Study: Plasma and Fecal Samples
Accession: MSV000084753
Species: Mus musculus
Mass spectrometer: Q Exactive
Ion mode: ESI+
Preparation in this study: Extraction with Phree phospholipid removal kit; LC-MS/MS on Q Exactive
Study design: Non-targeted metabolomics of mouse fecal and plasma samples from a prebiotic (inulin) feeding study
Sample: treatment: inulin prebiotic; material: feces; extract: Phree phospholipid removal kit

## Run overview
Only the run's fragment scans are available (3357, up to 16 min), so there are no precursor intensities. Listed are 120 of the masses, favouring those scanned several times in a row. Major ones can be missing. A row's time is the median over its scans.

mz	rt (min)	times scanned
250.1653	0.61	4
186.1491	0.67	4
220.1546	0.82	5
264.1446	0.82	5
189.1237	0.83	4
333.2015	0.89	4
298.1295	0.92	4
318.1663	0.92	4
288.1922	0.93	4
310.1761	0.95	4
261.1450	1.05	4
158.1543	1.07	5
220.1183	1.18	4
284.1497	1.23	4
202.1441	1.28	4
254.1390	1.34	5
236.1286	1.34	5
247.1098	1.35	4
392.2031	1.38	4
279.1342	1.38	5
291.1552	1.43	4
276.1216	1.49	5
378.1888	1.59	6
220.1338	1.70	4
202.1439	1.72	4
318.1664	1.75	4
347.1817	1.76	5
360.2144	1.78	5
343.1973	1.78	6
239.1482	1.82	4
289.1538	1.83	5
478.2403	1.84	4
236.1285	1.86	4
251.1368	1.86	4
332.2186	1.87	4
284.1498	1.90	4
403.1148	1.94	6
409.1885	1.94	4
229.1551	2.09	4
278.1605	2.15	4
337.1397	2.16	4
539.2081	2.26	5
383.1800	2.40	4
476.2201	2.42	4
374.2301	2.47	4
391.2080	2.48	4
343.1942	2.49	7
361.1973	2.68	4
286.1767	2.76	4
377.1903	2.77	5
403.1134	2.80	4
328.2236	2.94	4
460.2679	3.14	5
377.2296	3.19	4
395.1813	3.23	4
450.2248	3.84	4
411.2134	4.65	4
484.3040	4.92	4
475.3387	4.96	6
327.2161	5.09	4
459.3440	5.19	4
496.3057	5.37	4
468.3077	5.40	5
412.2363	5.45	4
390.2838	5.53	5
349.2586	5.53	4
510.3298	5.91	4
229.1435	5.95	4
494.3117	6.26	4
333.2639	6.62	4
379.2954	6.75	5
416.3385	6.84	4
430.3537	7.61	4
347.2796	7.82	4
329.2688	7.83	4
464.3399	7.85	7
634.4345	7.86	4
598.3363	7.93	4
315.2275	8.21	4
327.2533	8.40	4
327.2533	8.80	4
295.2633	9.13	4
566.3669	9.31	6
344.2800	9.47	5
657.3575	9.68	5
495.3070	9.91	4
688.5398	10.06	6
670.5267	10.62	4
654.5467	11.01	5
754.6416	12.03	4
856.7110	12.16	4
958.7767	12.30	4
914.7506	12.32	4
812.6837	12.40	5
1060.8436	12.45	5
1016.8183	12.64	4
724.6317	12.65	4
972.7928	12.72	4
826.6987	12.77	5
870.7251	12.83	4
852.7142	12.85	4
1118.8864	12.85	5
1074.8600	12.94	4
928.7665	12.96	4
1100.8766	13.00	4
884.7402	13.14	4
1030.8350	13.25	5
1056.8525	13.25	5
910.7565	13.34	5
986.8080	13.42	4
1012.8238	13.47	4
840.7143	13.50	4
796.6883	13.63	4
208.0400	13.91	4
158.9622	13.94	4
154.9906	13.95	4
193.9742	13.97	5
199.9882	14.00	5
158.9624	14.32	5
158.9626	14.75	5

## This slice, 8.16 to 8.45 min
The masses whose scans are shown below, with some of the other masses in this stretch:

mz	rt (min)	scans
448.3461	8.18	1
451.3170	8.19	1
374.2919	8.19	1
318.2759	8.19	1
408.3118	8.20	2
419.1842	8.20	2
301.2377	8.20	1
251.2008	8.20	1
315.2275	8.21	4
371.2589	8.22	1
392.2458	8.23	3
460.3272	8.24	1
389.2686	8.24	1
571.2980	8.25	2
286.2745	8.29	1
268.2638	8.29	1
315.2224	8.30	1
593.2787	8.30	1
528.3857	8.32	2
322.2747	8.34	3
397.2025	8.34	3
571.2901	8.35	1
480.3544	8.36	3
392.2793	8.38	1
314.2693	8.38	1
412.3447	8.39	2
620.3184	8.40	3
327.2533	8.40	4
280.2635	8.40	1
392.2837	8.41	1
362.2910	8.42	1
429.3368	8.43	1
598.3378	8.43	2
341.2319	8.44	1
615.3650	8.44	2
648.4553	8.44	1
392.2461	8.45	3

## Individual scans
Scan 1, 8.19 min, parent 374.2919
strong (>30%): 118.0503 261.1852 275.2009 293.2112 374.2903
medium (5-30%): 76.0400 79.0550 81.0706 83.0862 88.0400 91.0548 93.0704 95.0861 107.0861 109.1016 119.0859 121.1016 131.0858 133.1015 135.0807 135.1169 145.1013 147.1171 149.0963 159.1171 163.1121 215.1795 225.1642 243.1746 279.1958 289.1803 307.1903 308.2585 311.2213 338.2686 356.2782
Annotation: Tentative composition C20H40NO5+.
Peaks: m/z 76.0400 C2H6NO2+; m/z 79.0550 C6H7+; m/z 81.0706 C6H9+; m/z 83.0862 C6H11+; m/z 88.0400 C3H6NO2+; m/z 91.0548 C7H7+; m/z 93.0704 C7H9+; m/z 95.0861 C7H11+; m/z 107.0861 C8H11+; m/z 109.1016 C8H13+; m/z 118.0503 C4H8NO3+; m/z 119.0859 C9H11+; m/z 121.1016 C9H13+; m/z 131.0858 C10H11+; m/z 133.1015 C10H13+; m/z 135.0807 C9H11O+; m/z 135.1169 C10H15+; m/z 145.1013 C11H13+; m/z 147.1171 C11H15+; m/z 149.0963 C10H13O+; m/z 159.1171 C12H15+; m/z 163.1121 C11H15O+; m/z 243.1746 C17H23O+; m/z 261.1852 C17H25O2+; m/z 275.2009 C18H27O2+; m/z 279.1958 C17H27O3+; m/z 293.2112 C18H29O3+; m/z 308.2585 C19H34NO2+; m/z 311.2213 C18H31O4+; m/z 338.2686 C20H36NO3+ (loss of 2 H2O); m/z 374.2903 C20H40NO5+ precursor

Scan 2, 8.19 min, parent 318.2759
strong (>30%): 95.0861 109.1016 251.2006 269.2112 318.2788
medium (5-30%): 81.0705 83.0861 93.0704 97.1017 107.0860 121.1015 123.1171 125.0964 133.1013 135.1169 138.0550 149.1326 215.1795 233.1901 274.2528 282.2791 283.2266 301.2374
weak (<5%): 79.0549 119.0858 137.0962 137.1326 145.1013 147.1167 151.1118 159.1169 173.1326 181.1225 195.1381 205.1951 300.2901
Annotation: Small ions: 123.1171 C9H15+, 109.1016 C8H13+, 107.0860 C8H11+, 97.1017 C7H13+, 95.0861 C7H11+, 93.0704 C7H9+, 83.0861 C6H11+, 81.0705 C6H9+. Ranked ion formulas (unconfirmed): C16H36N3O3+, score 0.13.

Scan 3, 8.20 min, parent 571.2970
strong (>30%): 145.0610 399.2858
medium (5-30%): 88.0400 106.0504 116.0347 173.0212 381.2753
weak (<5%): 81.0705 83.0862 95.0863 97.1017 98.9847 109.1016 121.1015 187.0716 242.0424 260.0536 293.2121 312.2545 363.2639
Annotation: Tentative composition C24H48N2O11P+.
Peaks: m/z 88.0400 C3H6NO2+; m/z 98.9847 H4O4P+; m/z 106.0504 C3H8NO3+; m/z 116.0347 C4H6NO3+; m/z 145.0610 C5H9N2O3+; m/z 173.0212 C3H10O6P+; m/z 187.0716 C7H11N2O4+; m/z 260.0536 C6H15NO8P+; m/z 381.2753 C21H37N2O4+; m/z 399.2858 C21H39N2O5+ (loss of C3H9O6P)

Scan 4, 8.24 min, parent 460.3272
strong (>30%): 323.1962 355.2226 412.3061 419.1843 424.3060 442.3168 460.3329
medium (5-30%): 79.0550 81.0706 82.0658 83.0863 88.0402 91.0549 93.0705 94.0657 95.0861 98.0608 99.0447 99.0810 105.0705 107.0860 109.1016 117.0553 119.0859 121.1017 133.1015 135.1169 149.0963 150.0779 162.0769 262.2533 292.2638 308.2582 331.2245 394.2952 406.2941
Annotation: Tentative composition C24H46NO7+. A better scan would help confirm this.
Peaks: m/z 79.0550 C6H7+; m/z 81.0706 C6H9+; m/z 82.0658 C5H8N+; m/z 83.0863 C6H11+; m/z 88.0402 C3H6NO2+; m/z 91.0549 C7H7+; m/z 93.0705 C7H9+; m/z 94.0657 C6H8N+; m/z 95.0861 C7H11+; m/z 98.0608 C5H8NO+; m/z 99.0447 C5H7O2+; m/z 99.0810 C6H11O+; m/z 105.0705 C8H9+; m/z 107.0860 C8H11+; m/z 109.1016 C8H13+; m/z 117.0553 C5H9O3+; m/z 119.0859 C9H11+; m/z 121.1017 C9H13+; m/z 133.1015 C10H13+; m/z 135.1169 C10H15+; m/z 149.0963 C10H13O+; m/z 162.0769 C6H12NO4+; m/z 262.2533 C18H32N+ (loss of C6H14O7); m/z 292.2638 C19H34NO+ (loss of C5H12O6); m/z 308.2582 C19H34NO2+ (loss of C5H12O5); m/z 394.2952 C23H40NO4+; m/z 412.3061 C23H42NO5+ (loss of CH4O2); m/z 424.3060 C24H42NO5+ (loss of 2 H2O); m/z 442.3168 C24H44NO6+ (loss of H2O); m/z 460.3329 C24H46NO7+ precursor

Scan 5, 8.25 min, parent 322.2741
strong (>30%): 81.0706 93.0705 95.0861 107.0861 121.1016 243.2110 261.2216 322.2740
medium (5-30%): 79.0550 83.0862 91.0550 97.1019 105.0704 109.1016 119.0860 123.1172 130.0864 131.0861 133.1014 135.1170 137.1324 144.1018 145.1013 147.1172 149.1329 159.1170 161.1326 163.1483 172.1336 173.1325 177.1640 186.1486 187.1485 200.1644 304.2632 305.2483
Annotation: A weak lead: NAE 18:3, C20H35NO2, [M+H]+.
Peaks: m/z 79.0550 C6H7+; m/z 81.0706 C6H9+; m/z 83.0862 C6H11+; m/z 91.0550 C7H7+; m/z 93.0705 C7H9+; m/z 95.0861 C7H11+; m/z 97.1019 C7H13+; m/z 105.0704 C8H9+; m/z 107.0861 C8H11+; m/z 109.1016 C8H13+; m/z 119.0860 C9H11+; m/z 121.1016 C9H13+; m/z 123.1172 C9H15+ (loss of C11H21NO2); m/z 130.0864 C6H12NO2+ (loss of C14H24); m/z 131.0861 C10H11+; m/z 133.1014 C10H13+ (loss of C10H23NO2); m/z 135.1170 C10H15+ (loss of C10H21NO2); m/z 137.1324 C10H17+ (loss of C10H19NO2); m/z 144.1018 C7H14NO2+ (loss of C13H22); m/z 145.1013 C11H13+; m/z 147.1172 C11H15+ (loss of C9H21NO2); m/z 149.1329 C11H17+ (loss of C9H19NO2); m/z 159.1170 C12H15+; m/z 161.1326 C12H17+ (loss of C8H19NO2); m/z 163.1483 C12H19+ (loss of C8H17NO2); m/z 172.1336 C9H18NO2+ (loss of C11H18); m/z 173.1325 C13H17+; m/z 177.1640 C13H21+ (loss of C7H15NO2); m/z 186.1486 C10H20NO2+ (loss of C10H16); m/z 200.1644 C11H22NO2+ (loss of C9H14); m/z 243.2110 C18H27+; m/z 261.2216 C18H29O+ (loss of C2H7NO); m/z 304.2632 C20H34NO+ (loss of H2O); m/z 305.2483 C20H33O2+ (loss of NH3); m/z 322.2740 C20H36NO2+ precursor

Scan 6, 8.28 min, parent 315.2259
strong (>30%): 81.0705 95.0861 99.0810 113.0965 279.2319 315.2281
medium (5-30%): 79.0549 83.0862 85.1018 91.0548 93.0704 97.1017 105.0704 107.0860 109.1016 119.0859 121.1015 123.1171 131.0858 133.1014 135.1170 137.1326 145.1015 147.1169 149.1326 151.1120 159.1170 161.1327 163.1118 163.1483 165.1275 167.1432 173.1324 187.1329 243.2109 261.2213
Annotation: Small ions: 113.0965 C7H13O+, 109.1016 C8H13+, 107.0860 C8H11+, 105.0704 C8H9+, 99.0810 C6H11O+, 97.1017 C7H13+, 95.0861 C7H11+, 93.0704 C7H9+, 91.0548 C7H7+, 85.1018 C6H13+, 83.0862 C6H11+, 81.0705 C6H9+, 79.0549 C6H7+.

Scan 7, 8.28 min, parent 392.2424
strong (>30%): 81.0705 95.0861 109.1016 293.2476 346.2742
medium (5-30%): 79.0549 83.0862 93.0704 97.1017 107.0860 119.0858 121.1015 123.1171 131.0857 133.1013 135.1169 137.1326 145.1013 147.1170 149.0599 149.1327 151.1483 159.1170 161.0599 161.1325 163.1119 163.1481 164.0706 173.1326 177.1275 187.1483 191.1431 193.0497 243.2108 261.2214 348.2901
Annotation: Ranked ion formulas (unconfirmed): C22H34NO5+, score 0.55. Assuming C22H34NO5+: assigned product ions: 293.2476 C19H33O2+, 261.2214 C18H29O+, 243.2108 C18H27+, 193.0497 C10H9O4+, 191.1431 C13H19O+, 187.1483 C14H19+, 177.1275 C12H17O+, 173.1326 C13H17+, 164.0706 C9H10NO2+, 163.1481 C12H19+, 163.1119 C11H15O+, 161.1325 C12H17+, 161.0599 C10H9O2+, 159.1170 C12H15+, 151.1483 C11H19+, 149.1327 C11H17+, 149.0599 C9H9O2+, 147.1170 C11H15+, 145.1013 C11H13+, 137.1326 C10H17+, 135.1169 C10H15+, 133.1013 C10H13+, 131.0857 C10H11+, 123.1171 C9H15+, 121.1015 C9H13+, 119.0858 C9H11+, 109.1016 C8H13+, 107.0860 C8H11+, 97.1017 C7H13+, 95.0861 C7H11+, 93.0704 C7H9+, 83.0862 C6H11+, 81.0705 C6H9+, 79.0549 C6H7+.

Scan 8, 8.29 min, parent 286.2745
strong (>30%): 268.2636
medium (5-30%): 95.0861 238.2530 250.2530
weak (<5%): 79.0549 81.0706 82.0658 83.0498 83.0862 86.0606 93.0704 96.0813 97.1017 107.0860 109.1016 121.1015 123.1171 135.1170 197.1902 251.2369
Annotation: Ion C17H36NO2+, likely [M+H]+ of C17H35NO2; structure open.
Peaks: m/z 81.0706 C6H9+; m/z 95.0861 C7H11+; m/z 238.2530 C16H32N+ (loss of CH4O2); m/z 250.2530 C17H32N+ (loss of 2 H2O); m/z 268.2636 C17H34NO+ (loss of H2O)

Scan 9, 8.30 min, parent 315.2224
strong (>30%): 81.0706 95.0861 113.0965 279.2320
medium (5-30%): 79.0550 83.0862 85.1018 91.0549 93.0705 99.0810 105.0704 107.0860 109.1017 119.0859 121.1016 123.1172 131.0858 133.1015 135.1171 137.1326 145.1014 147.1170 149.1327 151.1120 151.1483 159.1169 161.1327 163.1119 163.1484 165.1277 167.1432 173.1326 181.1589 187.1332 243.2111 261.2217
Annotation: Small ions: 113.0965 C7H13O+, 109.1017 C8H13+, 107.0860 C8H11+, 105.0704 C8H9+, 99.0810 C6H11O+, 95.0861 C7H11+, 93.0705 C7H9+, 91.0549 C7H7+, 85.1018 C6H13+, 83.0862 C6H11+, 81.0706 C6H9+, 79.0550 C6H7+.

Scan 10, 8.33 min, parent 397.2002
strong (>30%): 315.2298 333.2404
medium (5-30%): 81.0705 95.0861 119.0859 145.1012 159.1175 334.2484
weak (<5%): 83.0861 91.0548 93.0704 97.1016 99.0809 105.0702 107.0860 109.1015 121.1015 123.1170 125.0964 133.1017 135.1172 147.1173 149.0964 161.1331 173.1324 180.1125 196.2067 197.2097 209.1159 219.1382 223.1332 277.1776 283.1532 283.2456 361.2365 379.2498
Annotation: Small ions: 159.1175 C12H15+, 145.1012 C11H13+, 119.0859 C9H11+, 95.0861 C7H11+, 81.0705 C6H9+.

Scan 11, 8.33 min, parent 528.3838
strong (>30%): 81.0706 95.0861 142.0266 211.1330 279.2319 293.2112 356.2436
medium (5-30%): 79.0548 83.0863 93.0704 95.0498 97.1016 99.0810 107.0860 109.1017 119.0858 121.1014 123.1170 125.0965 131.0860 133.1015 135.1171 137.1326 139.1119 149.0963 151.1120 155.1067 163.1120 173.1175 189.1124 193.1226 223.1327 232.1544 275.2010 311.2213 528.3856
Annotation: Small ions: 137.1326 C10H17+, 135.1171 C10H15+, 133.1015 C10H13+, 131.0860 C10H11+, 125.0965 C8H13O+, 123.1170 C9H15+, 121.1014 C9H13+, 119.0858 C9H11+, 109.1017 C8H13+, 107.0860 C8H11+, 99.0810 C6H11O+, 97.1016 C7H13+, 95.0861 C7H11+, 95.0498 C6H7O+, 93.0704 C7H9+, 83.0863 C6H11+, 81.0706 C6H9+, 79.0548 C6H7+.

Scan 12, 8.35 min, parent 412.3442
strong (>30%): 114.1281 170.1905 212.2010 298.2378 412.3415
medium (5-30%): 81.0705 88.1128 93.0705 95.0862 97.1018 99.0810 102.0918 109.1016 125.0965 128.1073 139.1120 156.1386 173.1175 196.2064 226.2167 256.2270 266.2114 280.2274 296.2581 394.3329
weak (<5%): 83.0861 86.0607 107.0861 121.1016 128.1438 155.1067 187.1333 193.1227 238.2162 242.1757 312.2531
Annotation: Ranked ion formulas (unconfirmed): C24H46NO4+, score 0.84. The first would be C24H45NO4 as [M+H]+. Assuming C24H46NO4+: fragment formulas: 394.3329 C24H44NO3+, 298.2378 C17H32NO3+, 296.2581 C18H34NO2+, 280.2274 C17H30NO2+, 266.2114 C16H28NO2+, 256.2270 C15H30NO2+, 242.1757 C13H24NO3+, 238.2162 C15H28NO+, 226.2167 C14H28NO+, 212.2010 C13H26NO+, 196.2064 C13H26N+, 173.1175 C9H17O3+, 170.1905 C11H24N+, 156.1386 C9H18NO+, 155.1067 C9H15O2+, 139.1120 C9H15O+, 128.1438 C8H18N+, 128.1073 C7H14NO+, 125.0965 C8H13O+, 121.1016 C9H13+, 114.1281 C7H16N+, 109.1016 C8H13+, 107.0861 C8H11+, 102.0918 C5H12NO+, 99.0810 C6H11O+, 97.1018 C7H13+, 95.0862 C7H11+, 93.0705 C7H9+, 88.1128 C5H14N+, 86.0607 C4H8NO+, 83.0861 C6H11+, 81.0705 C6H9+.

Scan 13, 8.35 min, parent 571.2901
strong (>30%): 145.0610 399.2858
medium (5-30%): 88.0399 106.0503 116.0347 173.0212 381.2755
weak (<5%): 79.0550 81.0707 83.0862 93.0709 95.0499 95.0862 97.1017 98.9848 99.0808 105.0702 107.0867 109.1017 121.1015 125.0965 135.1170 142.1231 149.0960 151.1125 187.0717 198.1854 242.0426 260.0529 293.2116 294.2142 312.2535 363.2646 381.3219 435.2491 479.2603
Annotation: Small ions: 145.0610 C5H9N2O3+, 116.0347 C4H6NO3+, 106.0503 C3H8NO3+, 88.0399 C3H6NO2+.

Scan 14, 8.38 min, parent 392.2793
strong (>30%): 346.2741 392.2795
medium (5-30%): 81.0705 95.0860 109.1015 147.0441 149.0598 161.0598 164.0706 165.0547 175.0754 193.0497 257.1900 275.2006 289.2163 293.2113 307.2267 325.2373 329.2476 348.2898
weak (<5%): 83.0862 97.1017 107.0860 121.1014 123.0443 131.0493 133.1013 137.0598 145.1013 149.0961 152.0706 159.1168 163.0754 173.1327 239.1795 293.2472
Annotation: Tentative composition C23H38NO4+. A better scan would help confirm this.
Peaks: m/z 81.0705 C6H9+; m/z 83.0862 C6H11+; m/z 95.0860 C7H11+; m/z 97.1017 C7H13+; m/z 107.0860 C8H11+; m/z 109.1015 C8H13+; m/z 121.1014 C9H13+; m/z 123.0443 C7H7O2+; m/z 131.0493 C9H7O+; m/z 133.1013 C10H13+; m/z 137.0598 C8H9O2+; m/z 145.1013 C11H13+; m/z 147.0441 C9H7O2+; m/z 149.0598 C9H9O2+; m/z 149.0961 C10H13O+; m/z 152.0706 C8H10NO2+; m/z 159.1168 C12H15+; m/z 161.0598 C10H9O2+; m/z 163.0754 C10H11O2+; m/z 164.0706 C9H10NO2+; m/z 165.0547 C9H9O3+; m/z 173.1327 C13H17+; m/z 175.0754 C11H11O2+; m/z 193.0497 C10H9O4+ (loss of C13H29N); m/z 257.1900 C18H25O+ (loss of C5H13NO3); m/z 275.2006 C18H27O2+ (loss of C5H11NO2); m/z 289.2163 C19H29O2+ (loss of C4H9NO2); m/z 293.2113 C18H29O3+ (loss of C5H9NO); m/z 293.2472 C19H33O2+ (loss of C4H5NO2); m/z 307.2267 C19H31O3+ (loss of C4H7NO); m/z 325.2373 C19H33O4+ (loss of C4H5N); m/z 329.2476 C22H33O2+ (loss of CH5NO2); m/z 346.2741 C22H36NO2+ (loss of CH2O2); m/z 348.2898 C22H38NO2+ (loss of CO2); m/z 392.2795 C23H38NO4+ precursor

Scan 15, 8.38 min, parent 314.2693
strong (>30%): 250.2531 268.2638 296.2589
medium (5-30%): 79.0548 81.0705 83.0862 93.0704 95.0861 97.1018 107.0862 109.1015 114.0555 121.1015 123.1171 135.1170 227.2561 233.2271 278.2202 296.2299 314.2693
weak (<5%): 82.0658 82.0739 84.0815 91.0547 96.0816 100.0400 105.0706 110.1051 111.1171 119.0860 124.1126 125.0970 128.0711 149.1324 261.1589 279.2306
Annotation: Ion C18H36NO3+, likely [M+H]+ of C18H35NO3; structure open.
Peaks: m/z 79.0548 C6H7+; m/z 81.0705 C6H9+; m/z 83.0862 C6H11+; m/z 93.0704 C7H9+; m/z 95.0861 C7H11+; m/z 97.1018 C7H13+; m/z 107.0862 C8H11+; m/z 109.1015 C8H13+; m/z 114.0555 C5H8NO2+; m/z 121.1015 C9H13+; m/z 123.1171 C9H15+ (loss of C9H21NO3); m/z 128.0711 C6H10NO2+ (loss of C12H26O); m/z 135.1170 C10H15+; m/z 233.2271 C17H29+; m/z 250.2531 C17H32N+ (loss of CH2O2 + H2O); m/z 268.2638 C17H34NO+ (loss of CH2O2); m/z 296.2589 C18H34NO2+ (loss of H2O); m/z 314.2693 C18H36NO3+ precursor
Possible structures (probability): CCCCCCC=CCCCCCCCC(O)C(N)C(=O)O as [M+H]+ (in silico), p=0.13; Simplifungin, CCCCCCC(O)CCCCCCCCC(O)C(N)C(=O)O as [M+H-H2O]+, p=0.05; something else, p=0.82

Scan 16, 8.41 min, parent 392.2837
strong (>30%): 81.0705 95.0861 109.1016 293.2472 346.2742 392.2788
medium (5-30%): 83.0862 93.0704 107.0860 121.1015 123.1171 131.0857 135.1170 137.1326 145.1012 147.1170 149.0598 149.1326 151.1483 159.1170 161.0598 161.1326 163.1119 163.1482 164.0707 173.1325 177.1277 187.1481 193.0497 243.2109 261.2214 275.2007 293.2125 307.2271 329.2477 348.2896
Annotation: Small ions: 173.1325 C13H17+, 163.1482 C12H19+, 161.1326 C12H17+, 159.1170 C12H15+, 151.1483 C11H19+, 149.1326 C11H17+, 147.1170 C11H15+, 145.1012 C11H13+, 137.1326 C10H17+, 135.1170 C10H15+, 131.0857 C10H11+, 123.1171 C9H15+, 121.1015 C9H13+, 109.1016 C8H13+, 107.0860 C8H11+, 95.0861 C7H11+, 93.0704 C7H9+, 83.0862 C6H11+, 81.0705 C6H9+. Ranked ion formulas (unconfirmed): C20H42NO4S+, score 0.44.

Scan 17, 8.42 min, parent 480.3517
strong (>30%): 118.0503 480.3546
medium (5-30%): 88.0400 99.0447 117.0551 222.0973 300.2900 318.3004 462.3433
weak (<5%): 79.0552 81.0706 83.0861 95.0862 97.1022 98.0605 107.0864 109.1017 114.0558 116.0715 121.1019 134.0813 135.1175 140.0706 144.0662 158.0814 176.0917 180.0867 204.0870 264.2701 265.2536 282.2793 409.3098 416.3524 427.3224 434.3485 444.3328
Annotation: Tentative composition C24H50NO8+.
Peaks: m/z 79.0552 C6H7+; m/z 81.0706 C6H9+; m/z 83.0861 C6H11+; m/z 88.0400 C3H6NO2+; m/z 95.0862 C7H11+; m/z 97.1022 C7H13+; m/z 98.0605 C5H8NO+; m/z 99.0447 C5H7O2+; m/z 107.0864 C8H11+; m/z 109.1017 C8H13+; m/z 114.0558 C5H8NO2+; m/z 116.0715 C5H10NO2+; m/z 117.0551 C5H9O3+; m/z 118.0503 C4H8NO3+; m/z 121.1019 C9H13+; m/z 134.0813 C5H12NO3+; m/z 135.1175 C10H15+; m/z 140.0706 C7H10NO2+; m/z 144.0662 C6H10NO3+; m/z 158.0814 C7H12NO3+; m/z 176.0917 C7H14NO4+; m/z 180.0867 C6H14NO5+; m/z 204.0870 C8H14NO5+; m/z 222.0973 C8H16NO6+; m/z 282.2793 C18H36NO+ (loss of C6H14O7); m/z 300.2900 C18H38NO2+ (loss of C6H12O6); m/z 318.3004 C18H40NO3+ (loss of C6H10O5); m/z 434.3485 C23H48NO6+ (loss of CH2O2); m/z 444.3328 C24H46NO6+ (loss of 2 H2O); m/z 462.3433 C24H48NO7+ (loss of H2O); m/z 480.3546 C24H50NO8+ precursor

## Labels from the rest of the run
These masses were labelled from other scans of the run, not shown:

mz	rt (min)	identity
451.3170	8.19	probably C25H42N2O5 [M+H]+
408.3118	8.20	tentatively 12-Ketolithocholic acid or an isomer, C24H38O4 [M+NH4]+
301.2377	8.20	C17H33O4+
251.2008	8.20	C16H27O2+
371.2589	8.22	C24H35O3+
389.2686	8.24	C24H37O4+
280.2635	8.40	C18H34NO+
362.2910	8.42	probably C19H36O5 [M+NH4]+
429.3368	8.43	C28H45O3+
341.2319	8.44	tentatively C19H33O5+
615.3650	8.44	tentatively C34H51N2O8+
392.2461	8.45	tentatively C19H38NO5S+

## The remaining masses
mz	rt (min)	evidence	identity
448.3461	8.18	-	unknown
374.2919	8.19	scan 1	tentatively C20H40NO5+
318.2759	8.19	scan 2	unknown
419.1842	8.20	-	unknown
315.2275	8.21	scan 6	unknown
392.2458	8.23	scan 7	unknown
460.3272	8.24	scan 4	tentatively C24H46NO7+
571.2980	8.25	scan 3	tentatively C24H48N2O11P+
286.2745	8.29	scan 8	probably C17H35NO2 [M+H]+
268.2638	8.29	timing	probably [M+H-H2O]+ of the molecule that gives 286.2745 (C17H35NO2)
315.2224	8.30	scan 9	unknown
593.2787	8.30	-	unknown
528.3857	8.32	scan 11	unknown
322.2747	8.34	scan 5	tentatively NAE 18:3, C20H35NO2 [M+H]+
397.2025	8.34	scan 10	unknown
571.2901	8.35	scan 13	unknown
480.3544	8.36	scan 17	tentatively C24H50NO8+
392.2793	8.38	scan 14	tentatively C23H38NO4+
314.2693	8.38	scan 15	probably C18H35NO3 [M+H]+
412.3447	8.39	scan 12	unknown
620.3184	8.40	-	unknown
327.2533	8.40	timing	probably [M+H-H2O]+ of the molecule that gives 362.2910 (C19H36O5)
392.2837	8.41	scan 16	unknown
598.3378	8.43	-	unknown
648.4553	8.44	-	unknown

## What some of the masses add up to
- At 8.29 min, 2 masses probably come from one molecule, C17H35NO2: 286.2745 [M+H]+ and 268.2638 [M+H-H2O]+.
- At 8.42 min, 2 masses probably come from one molecule, C19H36O5: 362.2910 [M+NH4]+ and 327.2533 [M+H-H2O]+.